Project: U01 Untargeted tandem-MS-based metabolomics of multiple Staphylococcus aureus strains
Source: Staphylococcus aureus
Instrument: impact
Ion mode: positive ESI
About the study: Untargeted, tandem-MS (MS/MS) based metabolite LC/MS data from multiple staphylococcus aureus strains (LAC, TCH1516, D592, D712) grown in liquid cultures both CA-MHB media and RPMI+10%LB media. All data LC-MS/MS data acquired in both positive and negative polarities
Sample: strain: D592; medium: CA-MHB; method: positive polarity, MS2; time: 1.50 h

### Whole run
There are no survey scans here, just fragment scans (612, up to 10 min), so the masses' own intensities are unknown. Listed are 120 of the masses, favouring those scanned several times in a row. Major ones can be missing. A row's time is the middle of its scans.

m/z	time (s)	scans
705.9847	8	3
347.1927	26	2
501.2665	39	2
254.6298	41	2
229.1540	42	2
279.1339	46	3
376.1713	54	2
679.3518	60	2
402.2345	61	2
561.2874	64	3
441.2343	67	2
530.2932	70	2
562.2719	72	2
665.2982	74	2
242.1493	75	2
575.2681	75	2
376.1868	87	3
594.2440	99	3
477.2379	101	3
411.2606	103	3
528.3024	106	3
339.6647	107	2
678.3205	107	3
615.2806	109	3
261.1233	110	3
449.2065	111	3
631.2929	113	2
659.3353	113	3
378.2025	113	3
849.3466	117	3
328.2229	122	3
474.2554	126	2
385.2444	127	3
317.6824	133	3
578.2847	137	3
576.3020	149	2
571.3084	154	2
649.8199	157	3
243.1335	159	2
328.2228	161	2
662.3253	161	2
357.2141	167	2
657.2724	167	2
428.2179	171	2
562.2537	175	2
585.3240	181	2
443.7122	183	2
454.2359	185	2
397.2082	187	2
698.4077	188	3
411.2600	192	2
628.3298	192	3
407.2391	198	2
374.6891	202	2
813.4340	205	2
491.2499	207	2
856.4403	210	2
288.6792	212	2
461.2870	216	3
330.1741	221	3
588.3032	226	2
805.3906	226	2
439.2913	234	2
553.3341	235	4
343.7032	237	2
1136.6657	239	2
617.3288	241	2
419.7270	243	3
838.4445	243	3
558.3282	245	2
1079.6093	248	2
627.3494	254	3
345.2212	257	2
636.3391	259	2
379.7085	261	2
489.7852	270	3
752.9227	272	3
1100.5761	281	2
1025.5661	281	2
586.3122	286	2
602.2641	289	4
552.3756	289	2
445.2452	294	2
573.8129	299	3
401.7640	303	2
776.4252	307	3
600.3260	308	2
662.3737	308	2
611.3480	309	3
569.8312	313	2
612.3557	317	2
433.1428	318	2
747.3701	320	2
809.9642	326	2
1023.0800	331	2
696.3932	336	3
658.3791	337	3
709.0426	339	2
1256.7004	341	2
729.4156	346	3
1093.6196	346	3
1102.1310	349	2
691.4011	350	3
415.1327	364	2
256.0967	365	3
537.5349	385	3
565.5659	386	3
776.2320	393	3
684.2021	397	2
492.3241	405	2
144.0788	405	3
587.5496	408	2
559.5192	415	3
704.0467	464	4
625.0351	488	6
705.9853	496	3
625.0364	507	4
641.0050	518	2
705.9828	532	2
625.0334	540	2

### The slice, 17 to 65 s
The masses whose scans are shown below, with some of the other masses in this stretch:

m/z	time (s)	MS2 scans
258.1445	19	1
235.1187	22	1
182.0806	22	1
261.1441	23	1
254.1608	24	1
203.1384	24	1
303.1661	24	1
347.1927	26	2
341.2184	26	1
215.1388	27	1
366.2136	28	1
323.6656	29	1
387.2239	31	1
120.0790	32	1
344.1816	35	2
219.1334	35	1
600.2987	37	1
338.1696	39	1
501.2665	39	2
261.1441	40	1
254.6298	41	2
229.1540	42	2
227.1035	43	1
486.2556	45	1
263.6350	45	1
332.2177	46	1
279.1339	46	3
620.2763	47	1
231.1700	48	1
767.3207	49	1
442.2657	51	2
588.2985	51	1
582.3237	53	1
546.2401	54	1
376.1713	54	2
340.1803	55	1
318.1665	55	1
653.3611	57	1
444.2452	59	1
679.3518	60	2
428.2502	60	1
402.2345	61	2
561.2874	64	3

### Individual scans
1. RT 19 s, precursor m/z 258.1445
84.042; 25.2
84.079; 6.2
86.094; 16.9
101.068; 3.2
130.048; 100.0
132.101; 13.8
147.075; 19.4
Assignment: Composition C11H20N3O4+; not identified further.
Peaks: 130.048 C5H8NO3+; 132.101 C6H14NO2+; 147.075 C5H11N2O3+

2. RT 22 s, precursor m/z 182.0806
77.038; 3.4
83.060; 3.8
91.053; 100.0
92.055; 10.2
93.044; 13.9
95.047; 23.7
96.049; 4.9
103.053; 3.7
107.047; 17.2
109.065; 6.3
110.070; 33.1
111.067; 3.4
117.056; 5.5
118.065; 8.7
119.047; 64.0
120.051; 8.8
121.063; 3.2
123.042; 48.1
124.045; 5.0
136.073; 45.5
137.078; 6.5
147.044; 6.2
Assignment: Composition C9H12NO3+; not identified further. This scan alone may not settle the call.

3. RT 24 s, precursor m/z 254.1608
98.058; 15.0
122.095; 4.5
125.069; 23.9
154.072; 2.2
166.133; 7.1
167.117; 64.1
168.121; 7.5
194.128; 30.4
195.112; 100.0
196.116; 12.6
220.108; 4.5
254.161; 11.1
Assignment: Composition C11H20N5O2+; not identified further. Likely class: Carboxylic acids and derivatives.
Peaks: 122.095 C8H12N+; 125.069 C6H9N2O+; 166.133 C9H16N3+ (loss of C2H4N2O2); 167.117 C9H15N2O+ (loss of C2H5N3O); 194.128 C10H16N3O+ (loss of CH4N2O); 195.112 C10H15N2O2+ (loss of CH5N3); 254.161 precursor

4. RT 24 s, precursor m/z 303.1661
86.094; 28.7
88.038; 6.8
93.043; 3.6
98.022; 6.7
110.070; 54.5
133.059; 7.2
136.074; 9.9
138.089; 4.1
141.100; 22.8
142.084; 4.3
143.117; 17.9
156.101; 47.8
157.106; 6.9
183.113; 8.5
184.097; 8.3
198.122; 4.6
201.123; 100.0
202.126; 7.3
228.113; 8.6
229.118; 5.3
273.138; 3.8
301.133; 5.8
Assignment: Likely formula C12H22N4O5 ([M+H]+, ion C12H23N4O5+). Likely class: Polypeptides.
Peaks: 110.070 C5H8N3+; 133.059 C4H9N2O3+; 136.074 C8H10NO+; 143.117 C7H15N2O+; 156.101 C8H14NO2+; 183.113 C9H15N2O2+; 184.097 C9H14NO3+; 198.122 C9H16N3O2+; 201.123 C9H17N2O3+; 229.118 C10H17N2O4+ (loss of C2H6N2O)

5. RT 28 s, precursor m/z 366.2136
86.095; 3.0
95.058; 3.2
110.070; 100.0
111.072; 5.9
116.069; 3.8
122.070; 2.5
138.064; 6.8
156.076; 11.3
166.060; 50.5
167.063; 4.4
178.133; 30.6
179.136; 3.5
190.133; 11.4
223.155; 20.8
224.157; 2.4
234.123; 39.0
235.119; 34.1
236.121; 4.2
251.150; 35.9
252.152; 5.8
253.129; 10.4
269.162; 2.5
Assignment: Likely formula C17H27N5O4 ([M+H]+, ion C17H28N5O4+).
Peaks: 110.070 C5H8N3+; 138.064 C6H8N3O+; 156.076 C6H10N3O2+; 166.060 C7H8N3O2+; 178.133 C10H16N3+; 190.133 C11H16N3+; 223.155 C11H19N4O+; 234.123 C12H16N3O2+; 251.150 C12H19N4O2+; 253.129 C11H17N4O3+
Chance of each structure for C17H27N5O4 [M+H]+: CC(C)CC(N)C(=O)NC(Cc1cnc[nH]1)C(=O)N1CCCC1C(=O)O 0.47; CCC(C)C(N)C(=O)NC(Cc1cnc[nH]1)C(=O)N1CCCC1C(=O)O 0.11; none of these 0.42

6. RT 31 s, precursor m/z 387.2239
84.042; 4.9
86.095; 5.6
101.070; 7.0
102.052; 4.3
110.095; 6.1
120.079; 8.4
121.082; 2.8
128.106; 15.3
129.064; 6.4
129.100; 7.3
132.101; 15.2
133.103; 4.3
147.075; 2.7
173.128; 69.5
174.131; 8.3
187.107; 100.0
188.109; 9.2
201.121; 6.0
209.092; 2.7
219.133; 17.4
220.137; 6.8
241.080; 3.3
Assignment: Likely formula C17H30N4O6 ([M+H]+, ion C17H31N4O6+).
Peaks: 86.095 C5H12N+; 101.070 C4H9N2O+; 110.095 C7H12N+; 120.079 C8H10N+; 128.106 C7H14NO+; 129.064 C5H9N2O2+; 129.100 C6H13N2O+; 132.101 C6H14NO2+; 173.128 C8H17N2O2+; 187.107 C8H15N2O3+; 201.121 C9H17N2O3+; 219.133 C9H19N2O4+

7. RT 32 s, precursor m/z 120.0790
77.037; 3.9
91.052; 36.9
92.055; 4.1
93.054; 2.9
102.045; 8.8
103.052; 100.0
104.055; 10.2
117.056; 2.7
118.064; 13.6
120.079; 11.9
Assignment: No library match. Candidate ion formulas, none certain: C6H11NNa+, score 0.08. Precursor loses NH3 to 103.052.

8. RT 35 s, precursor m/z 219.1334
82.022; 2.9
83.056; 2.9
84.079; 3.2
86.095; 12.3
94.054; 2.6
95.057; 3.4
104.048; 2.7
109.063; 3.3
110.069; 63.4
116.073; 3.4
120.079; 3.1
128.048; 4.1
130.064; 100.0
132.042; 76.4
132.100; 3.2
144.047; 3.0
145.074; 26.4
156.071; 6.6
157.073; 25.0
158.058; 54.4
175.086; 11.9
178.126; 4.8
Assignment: Composition C9H19N2O4+; not identified further. Likely class: Carboxylic acids and derivatives.
Peaks: 86.095 C5H12N+; 130.064 C9H8N+

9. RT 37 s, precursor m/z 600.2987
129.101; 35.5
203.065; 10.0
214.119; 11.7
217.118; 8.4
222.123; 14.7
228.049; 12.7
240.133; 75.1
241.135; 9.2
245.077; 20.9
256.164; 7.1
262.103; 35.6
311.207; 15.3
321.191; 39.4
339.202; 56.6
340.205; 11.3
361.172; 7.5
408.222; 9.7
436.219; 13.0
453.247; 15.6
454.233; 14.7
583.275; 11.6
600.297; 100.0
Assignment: Likely formula C25H41N7O10 ([M+H]+, ion C25H42N7O10+). Likely class: Peptidomimetics.
Peaks: 129.101 C6H13N2O+; 203.065 C7H11N2O5+; 214.119 C9H16N3O3+; 222.123 C11H16N3O2+; 240.133 C11H18N3O3+; 256.164 C12H22N3O3+; 600.297 precursor
Chance of each structure for C25H41N7O10 [M+H]+: CC(C)C(NC(=O)C(CCCCN)NC(=O)C1CCC(=O)N1)C(=O)NC(CC(N)=O)C(=O)NC(CCC(=O)O)C(=O)O (in silico) 0.15; none of these 0.85

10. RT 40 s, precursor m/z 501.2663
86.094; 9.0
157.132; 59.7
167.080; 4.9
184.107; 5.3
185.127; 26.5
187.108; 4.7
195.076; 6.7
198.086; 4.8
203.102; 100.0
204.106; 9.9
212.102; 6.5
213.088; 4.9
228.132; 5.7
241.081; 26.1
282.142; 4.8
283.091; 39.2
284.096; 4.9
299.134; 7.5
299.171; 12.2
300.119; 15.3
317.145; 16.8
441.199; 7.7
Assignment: Likely formula C21H36N6O8 ([M+H]+, ion C21H37N6O8+). Likely class: Polypeptides.
Peaks: 157.132 C8H17N2O+; 167.080 C8H11N2O2+; 184.107 C8H14N3O2+; 185.127 C9H17N2O2+; 187.108 C8H15N2O3+; 195.076 C9H11N2O3+; 198.086 C8H12N3O3+; 212.102 C9H14N3O3+; 228.132 C10H18N3O3+; 283.091 C12H15N2O6+; 299.134 C12H19N4O5+; 317.145 C12H21N4O6+; 441.199 C19H29N4O8+ (loss of C2H8N2)
Chance of each structure for C21H36N6O8 [M+H]+: CC(C)CC(NC(=O)C(C)N)C(=O)NC(CC(N)=O)C(=O)N1CCCC1C(=O)NC(CO)C(=O)O (in silico) 0.07; CCC(C)C(NC(=O)C(C)N)C(=O)NC(CC(N)=O)C(=O)N1CCCC1C(=O)NC(CO)C(=O)O (in silico) 0.04; none of these 0.89

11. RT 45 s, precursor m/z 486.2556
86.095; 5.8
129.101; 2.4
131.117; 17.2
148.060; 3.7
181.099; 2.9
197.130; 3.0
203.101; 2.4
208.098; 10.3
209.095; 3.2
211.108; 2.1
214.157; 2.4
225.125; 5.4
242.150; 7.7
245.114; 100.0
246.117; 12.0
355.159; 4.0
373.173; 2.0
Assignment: Likely formula C21H35N5O8 ([M+H]+, ion C21H36N5O8+).
Peaks: 86.095 C5H12N+; 131.117 C6H15N2O+; 245.114 C10H17N2O5+
Chance of each structure for C21H35N5O8 [M+H]+: CC(C)CC(N)C(=O)NC(CCC(N)=O)C(=O)N1CCCC1C(=O)NC(CCC(=O)O)C(=O)O (in silico) 0.10; CCC(C)C(N)C(=O)NC(CCC(N)=O)C(=O)N1CCCC1C(=O)NC(CCC(=O)O)C(=O)O (in silico) 0.07; none of these 0.83

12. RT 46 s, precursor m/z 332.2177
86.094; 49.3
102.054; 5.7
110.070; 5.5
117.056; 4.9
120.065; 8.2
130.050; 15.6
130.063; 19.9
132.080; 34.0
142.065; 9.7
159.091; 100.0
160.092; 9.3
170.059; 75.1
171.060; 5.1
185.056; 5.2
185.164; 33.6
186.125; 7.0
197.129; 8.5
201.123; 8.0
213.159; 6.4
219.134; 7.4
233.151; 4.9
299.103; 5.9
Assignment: Likely formula C15H29N3O5 ([M+H]+, ion C15H30N3O5+).
Peaks: 102.054 C4H8NO2+; 110.070 C5H8N3+; 120.065 C4H10NO3+; 130.050 C5H8NO3+; 130.063 C9H8N+; 132.080 C9H10N+; 142.065 C10H8N+; 159.091 C10H11N2+; 170.059 C11H8NO+; 185.164 C10H21N2O+; 197.129 C10H17N2O2+; 201.123 C9H17N2O3+; 213.159 C11H21N2O2+; 219.134 C9H19N2O4+

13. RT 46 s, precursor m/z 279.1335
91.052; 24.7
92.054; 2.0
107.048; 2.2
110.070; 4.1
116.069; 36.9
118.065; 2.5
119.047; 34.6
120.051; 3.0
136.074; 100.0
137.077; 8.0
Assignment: Likely formula C14H18N2O4 ([M+H]+, ion C14H19N2O4+). Likely class: Carboxylic acids and derivatives. This scan alone may not settle the call.
Peaks: 136.074 C8H10NO+

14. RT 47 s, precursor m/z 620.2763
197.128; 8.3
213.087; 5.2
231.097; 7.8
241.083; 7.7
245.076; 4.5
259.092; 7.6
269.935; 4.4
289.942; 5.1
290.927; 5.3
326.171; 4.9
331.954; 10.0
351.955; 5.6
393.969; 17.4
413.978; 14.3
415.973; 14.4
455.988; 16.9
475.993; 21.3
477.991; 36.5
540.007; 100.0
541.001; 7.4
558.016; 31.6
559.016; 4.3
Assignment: Composition C25H42N5O13+; not identified further. This scan alone may not settle the call. Some main peaks are unassigned, so the spectrum may be mixed.

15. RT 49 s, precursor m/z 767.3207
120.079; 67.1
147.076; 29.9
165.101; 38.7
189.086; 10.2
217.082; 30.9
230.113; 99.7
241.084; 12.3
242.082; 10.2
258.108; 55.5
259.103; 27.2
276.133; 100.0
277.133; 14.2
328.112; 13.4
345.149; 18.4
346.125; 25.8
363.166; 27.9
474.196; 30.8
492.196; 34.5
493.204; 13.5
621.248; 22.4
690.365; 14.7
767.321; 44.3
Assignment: Likely formula C32H46N8O14 ([M+H]+, ion C32H47N8O14+). Likely class: Polypeptides.
Peaks: 120.079 C8H10N+; 147.076 C5H11N2O3+; 165.101 C9H13N2O+; 276.133 C14H18N3O3+; 277.133 C18H17N2O+; 767.321 precursor
Chance of each structure for C32H46N8O14 [M+H]+: NC(=O)CCC(NC(=O)C(CCC(=O)O)NC(=O)C(CCC(=O)O)NC(=O)C(CO)NC(=O)C(CCC(N)=O)NC(=O)C(N)Cc1ccccc1)C(=O)O 0.46; none of these 0.54

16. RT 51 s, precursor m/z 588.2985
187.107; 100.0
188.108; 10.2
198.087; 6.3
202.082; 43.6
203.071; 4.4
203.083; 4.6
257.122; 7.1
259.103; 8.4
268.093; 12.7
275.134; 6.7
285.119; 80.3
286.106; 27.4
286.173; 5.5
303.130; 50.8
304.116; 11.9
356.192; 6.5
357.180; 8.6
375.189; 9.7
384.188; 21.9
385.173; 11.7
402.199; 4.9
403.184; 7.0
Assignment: Likely formula C24H41N7O10 ([M+H]+, ion C24H42N7O10+). Likely class: Carboxylic acids and derivatives.
Peaks: 187.107 C8H15N2O3+; 198.087 C8H12N3O3+; 275.134 C10H19N4O5+; 385.173 C21H25N2O5+; 403.184 C21H27N2O6+

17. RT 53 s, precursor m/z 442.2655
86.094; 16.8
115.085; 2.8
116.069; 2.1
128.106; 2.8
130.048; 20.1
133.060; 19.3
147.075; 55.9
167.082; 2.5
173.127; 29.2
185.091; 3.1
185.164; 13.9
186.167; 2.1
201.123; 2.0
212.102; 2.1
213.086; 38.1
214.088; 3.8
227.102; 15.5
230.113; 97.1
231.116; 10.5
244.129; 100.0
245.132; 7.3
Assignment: Likely formula C20H35N5O6 ([M+H]+, ion C20H36N5O6+).
Peaks: 133.060 C4H9N2O3+; 147.075 C5H11N2O3+; 173.127 C8H17N2O2+; 185.164 C10H21N2O+; 213.086 C9H13N2O4+; 227.102 C10H15N2O4+; 230.113 C9H16N3O4+; 244.129 C10H18N3O4+
Chance of each structure for C20H35N5O6 [M+H]+: CCC(C)C(N)C(=O)NC(C(=O)N1CCCC1C(=O)NC(CC(N)=O)C(=O)O)C(C)C (in silico) 0.08; CC(C)CC(N)C(=O)NC(C(=O)N1CCCC1C(=O)NC(CC(N)=O)C(=O)O)C(C)C (in silico) 0.04; none of these 0.88

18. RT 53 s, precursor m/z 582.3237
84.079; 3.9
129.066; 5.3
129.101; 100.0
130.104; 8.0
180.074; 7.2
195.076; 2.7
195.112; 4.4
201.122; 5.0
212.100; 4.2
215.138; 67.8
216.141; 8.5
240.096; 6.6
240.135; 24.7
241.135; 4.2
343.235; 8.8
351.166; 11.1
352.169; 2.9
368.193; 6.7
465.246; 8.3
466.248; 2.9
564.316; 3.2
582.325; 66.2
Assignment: Likely formula C26H43N7O8 ([M+H]+, ion C26H44N7O8+). Likely class: Polypeptides.
Peaks: 129.066 C5H9N2O2+; 129.101 C6H13N2O+; 195.112 C10H15N2O2+; 201.122 C9H17N2O3+; 215.138 C10H19N2O3+; 240.096 C10H14N3O4+; 351.166 C16H23N4O5+; 368.193 C16H26N5O5+; 582.325 precursor

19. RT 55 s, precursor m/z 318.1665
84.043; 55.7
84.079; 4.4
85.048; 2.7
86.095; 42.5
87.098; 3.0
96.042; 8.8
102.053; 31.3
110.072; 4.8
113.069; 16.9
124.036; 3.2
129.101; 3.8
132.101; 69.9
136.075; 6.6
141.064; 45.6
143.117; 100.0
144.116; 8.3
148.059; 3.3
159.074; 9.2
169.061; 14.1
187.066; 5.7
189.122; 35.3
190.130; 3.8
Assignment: Likely formula C13H23N3O6 ([M+H]+, ion C13H24N3O6+).
Peaks: 84.043 C4H6NO+; 84.079 C5H10N+; 86.095 C5H12N+; 102.053 C4H8NO2+; 113.069 C5H9N2O+; 132.101 C6H14NO2+; 136.075 C8H10NO+; 141.064 C6H9N2O2+; 143.117 C7H15N2O+; 169.061 C7H9N2O3+; 189.122 C8H17N2O3+
Chance of each structure for C13H23N3O6 [M+H]+: Glu-Gly-Leu, CC(C)CC(NC(=O)CNC(=O)C(N)CCC(=O)O)C(=O)O 0.17; Glu-Gly-Ile, CCC(C)C(NC(=O)CNC(=O)C(N)CCC(=O)O)C(=O)O 0.04; none of these 0.79

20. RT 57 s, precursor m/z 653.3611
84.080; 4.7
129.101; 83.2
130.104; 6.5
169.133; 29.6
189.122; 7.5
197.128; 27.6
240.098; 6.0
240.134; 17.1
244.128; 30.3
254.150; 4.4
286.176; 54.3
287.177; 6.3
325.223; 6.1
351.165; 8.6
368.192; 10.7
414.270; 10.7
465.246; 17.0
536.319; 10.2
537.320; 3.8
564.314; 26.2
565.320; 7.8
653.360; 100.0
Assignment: Likely formula C29H48N8O9 ([M+H]+, ion C29H49N8O9+). Likely class: Polypeptides.
Peaks: 84.080 C5H10N+; 129.101 C6H13N2O+; 169.133 C9H17N2O+; 189.122 C8H17N2O3+; 197.128 C10H17N2O2+; 240.134 C11H18N3O3+; 254.150 C12H20N3O3+; 537.320 C22H45N6O9+; 564.314 C26H42N7O7+ (loss of C3H7NO2); 653.360 precursor
Chance of each structure for C29H48N8O9 [M+H]+: CC(NC(=O)C(NC(=O)C1CCCN1C(=O)C(CCCCN)NC(=O)C(CCC(N)=O)NC(=O)C1CCC(=O)N1)C(C)C)C(=O)O (in silico) 0.14; none of these 0.86

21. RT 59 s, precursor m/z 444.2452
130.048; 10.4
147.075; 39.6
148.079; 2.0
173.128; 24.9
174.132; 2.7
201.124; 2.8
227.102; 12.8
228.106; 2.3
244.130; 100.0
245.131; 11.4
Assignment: Likely formula C19H33N5O7 ([M+H]+, ion C19H34N5O7+).
Peaks: 147.075 C5H11N2O3+; 173.128 C8H17N2O2+; 227.102 C10H15N2O4+
Chance of each structure for C19H33N5O7 [M+H]+: CCC(C)C(NC(=O)C(N)CO)C(=O)N1CCCC1C(=O)NC(CCC(N)=O)C(=O)O (in silico) 0.13; CC(C)CC(NC(=O)C(N)CO)C(=O)N1CCCC1C(=O)NC(CCC(N)=O)C(=O)O (in silico) 0.06; none of these 0.81

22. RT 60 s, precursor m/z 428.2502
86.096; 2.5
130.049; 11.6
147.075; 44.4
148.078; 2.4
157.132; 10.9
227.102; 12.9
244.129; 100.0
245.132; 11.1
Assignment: Likely formula C19H33N5O6 ([M+H]+, ion C19H34N5O6+). Likely class: Polypeptides.
Peaks: 130.049 C5H8NO3+; 147.075 C5H11N2O3+; 157.132 C8H17N2O+; 227.102 C10H15N2O4+
Chance of each structure for C19H33N5O6 [M+H]+: CCC(C)C(NC(=O)C(C)N)C(=O)N1CCCC1C(=O)NC(CCC(N)=O)C(=O)O (in silico) 0.13; CC(C)CC(NC(=O)C(C)N)C(=O)N1CCCC1C(=O)NC(CCC(N)=O)C(=O)O (in silico) 0.08; none of these 0.79

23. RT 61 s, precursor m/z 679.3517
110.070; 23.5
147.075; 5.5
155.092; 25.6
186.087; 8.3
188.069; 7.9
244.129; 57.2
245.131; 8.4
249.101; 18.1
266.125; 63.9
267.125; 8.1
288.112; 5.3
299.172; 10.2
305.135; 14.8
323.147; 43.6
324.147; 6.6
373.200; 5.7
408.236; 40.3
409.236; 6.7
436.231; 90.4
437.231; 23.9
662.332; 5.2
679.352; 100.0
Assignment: Likely formula C29H46N10O9 ([M+H]+, ion C29H47N10O9+). Likely class: Polypeptides.
Peaks: 110.070 C5H8N3+; 155.092 C6H11N4O+; 188.069 C11H10NO2+; 249.101 C16H13N2O+; 266.125 C11H16N5O3+; 324.147 C22H18N3+; 679.352 precursor
Chance of each structure for C29H46N10O9 [M+H]+: CC(C)CC(NC(=O)CNC(=O)C(CCC(N)=O)NC(=O)C(N)Cc1cnc[nH]1)C(=O)N1CCCC1C(=O)NC(CCC(N)=O)C(=O)O 0.46; CCC(C)C(NC(=O)CNC(=O)C(CCC(N)=O)NC(=O)C(N)Cc1cnc[nH]1)C(=O)N1CCCC1C(=O)NC(CCC(N)=O)C(=O)O (in silico) 0.05; none of these 0.49

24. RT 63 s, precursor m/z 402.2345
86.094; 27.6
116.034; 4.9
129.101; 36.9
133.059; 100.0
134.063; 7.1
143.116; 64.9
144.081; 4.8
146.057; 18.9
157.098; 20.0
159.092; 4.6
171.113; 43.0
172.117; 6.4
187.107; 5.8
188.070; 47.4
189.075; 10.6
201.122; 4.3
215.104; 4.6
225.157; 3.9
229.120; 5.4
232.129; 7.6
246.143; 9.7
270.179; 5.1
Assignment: Likely formula C17H31N5O6 ([M+H]+, ion C17H32N5O6+). Likely class: Polypeptides.
Peaks: 116.034 C4H6NO3+; 129.101 C6H13N2O+; 133.059 C4H9N2O3+; 144.081 C10H10N+; 159.092 C10H11N2+; 171.113 C8H15N2O2+; 187.107 C8H15N2O3+; 188.070 C11H10NO2+; 201.122 C9H17N2O3+; 232.129 C9H18N3O4+; 246.143 C10H20N3O4+; 270.179 C13H24N3O3+

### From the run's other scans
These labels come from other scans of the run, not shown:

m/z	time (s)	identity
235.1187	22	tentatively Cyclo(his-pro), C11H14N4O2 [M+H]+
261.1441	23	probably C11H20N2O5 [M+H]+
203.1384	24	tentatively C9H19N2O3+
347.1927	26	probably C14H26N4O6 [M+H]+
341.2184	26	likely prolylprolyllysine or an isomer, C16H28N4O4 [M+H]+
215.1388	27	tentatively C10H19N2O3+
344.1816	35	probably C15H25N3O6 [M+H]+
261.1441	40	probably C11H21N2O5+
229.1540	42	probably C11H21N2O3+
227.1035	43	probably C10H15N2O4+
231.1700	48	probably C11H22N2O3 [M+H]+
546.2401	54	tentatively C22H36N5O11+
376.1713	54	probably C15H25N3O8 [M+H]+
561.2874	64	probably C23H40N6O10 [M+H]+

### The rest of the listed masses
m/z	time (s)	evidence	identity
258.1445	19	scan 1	C11H20N3O4+
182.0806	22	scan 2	probably C9H12NO3+
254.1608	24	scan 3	C11H20N5O2+
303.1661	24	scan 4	probably C12H22N4O5 [M+H]+
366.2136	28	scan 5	probably C17H27N5O4 [M+H]+
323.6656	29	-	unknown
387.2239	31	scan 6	probably C17H30N4O6 [M+H]+
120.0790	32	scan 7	unknown
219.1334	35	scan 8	C9H19N2O4+
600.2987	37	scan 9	probably C25H41N7O10 [M+H]+
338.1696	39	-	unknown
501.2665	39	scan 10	probably C21H36N6O8 [M+H]+
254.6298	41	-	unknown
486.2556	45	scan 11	probably C21H35N5O8 [M+H]+
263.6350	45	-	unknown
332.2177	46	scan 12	probably C15H29N3O5 [M+H]+
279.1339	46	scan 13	probably C14H18N2O4 [M+H]+
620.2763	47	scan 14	probably C25H42N5O13+ (the spectrum may be mixed)
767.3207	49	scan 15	probably C32H46N8O14 [M+H]+
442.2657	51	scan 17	probably C20H35N5O6 [M+H]+
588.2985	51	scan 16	probably C24H41N7O10 [M+H]+
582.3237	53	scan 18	probably C26H43N7O8 [M+H]+
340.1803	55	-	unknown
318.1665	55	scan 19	probably C13H23N3O6 [M+H]+
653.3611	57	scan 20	probably C29H48N8O9 [M+H]+
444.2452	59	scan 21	probably C19H33N5O7 [M+H]+
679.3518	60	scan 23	probably C29H46N10O9 [M+H]+
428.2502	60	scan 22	probably C19H33N5O6 [M+H]+
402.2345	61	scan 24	probably C17H31N5O6 [M+H]+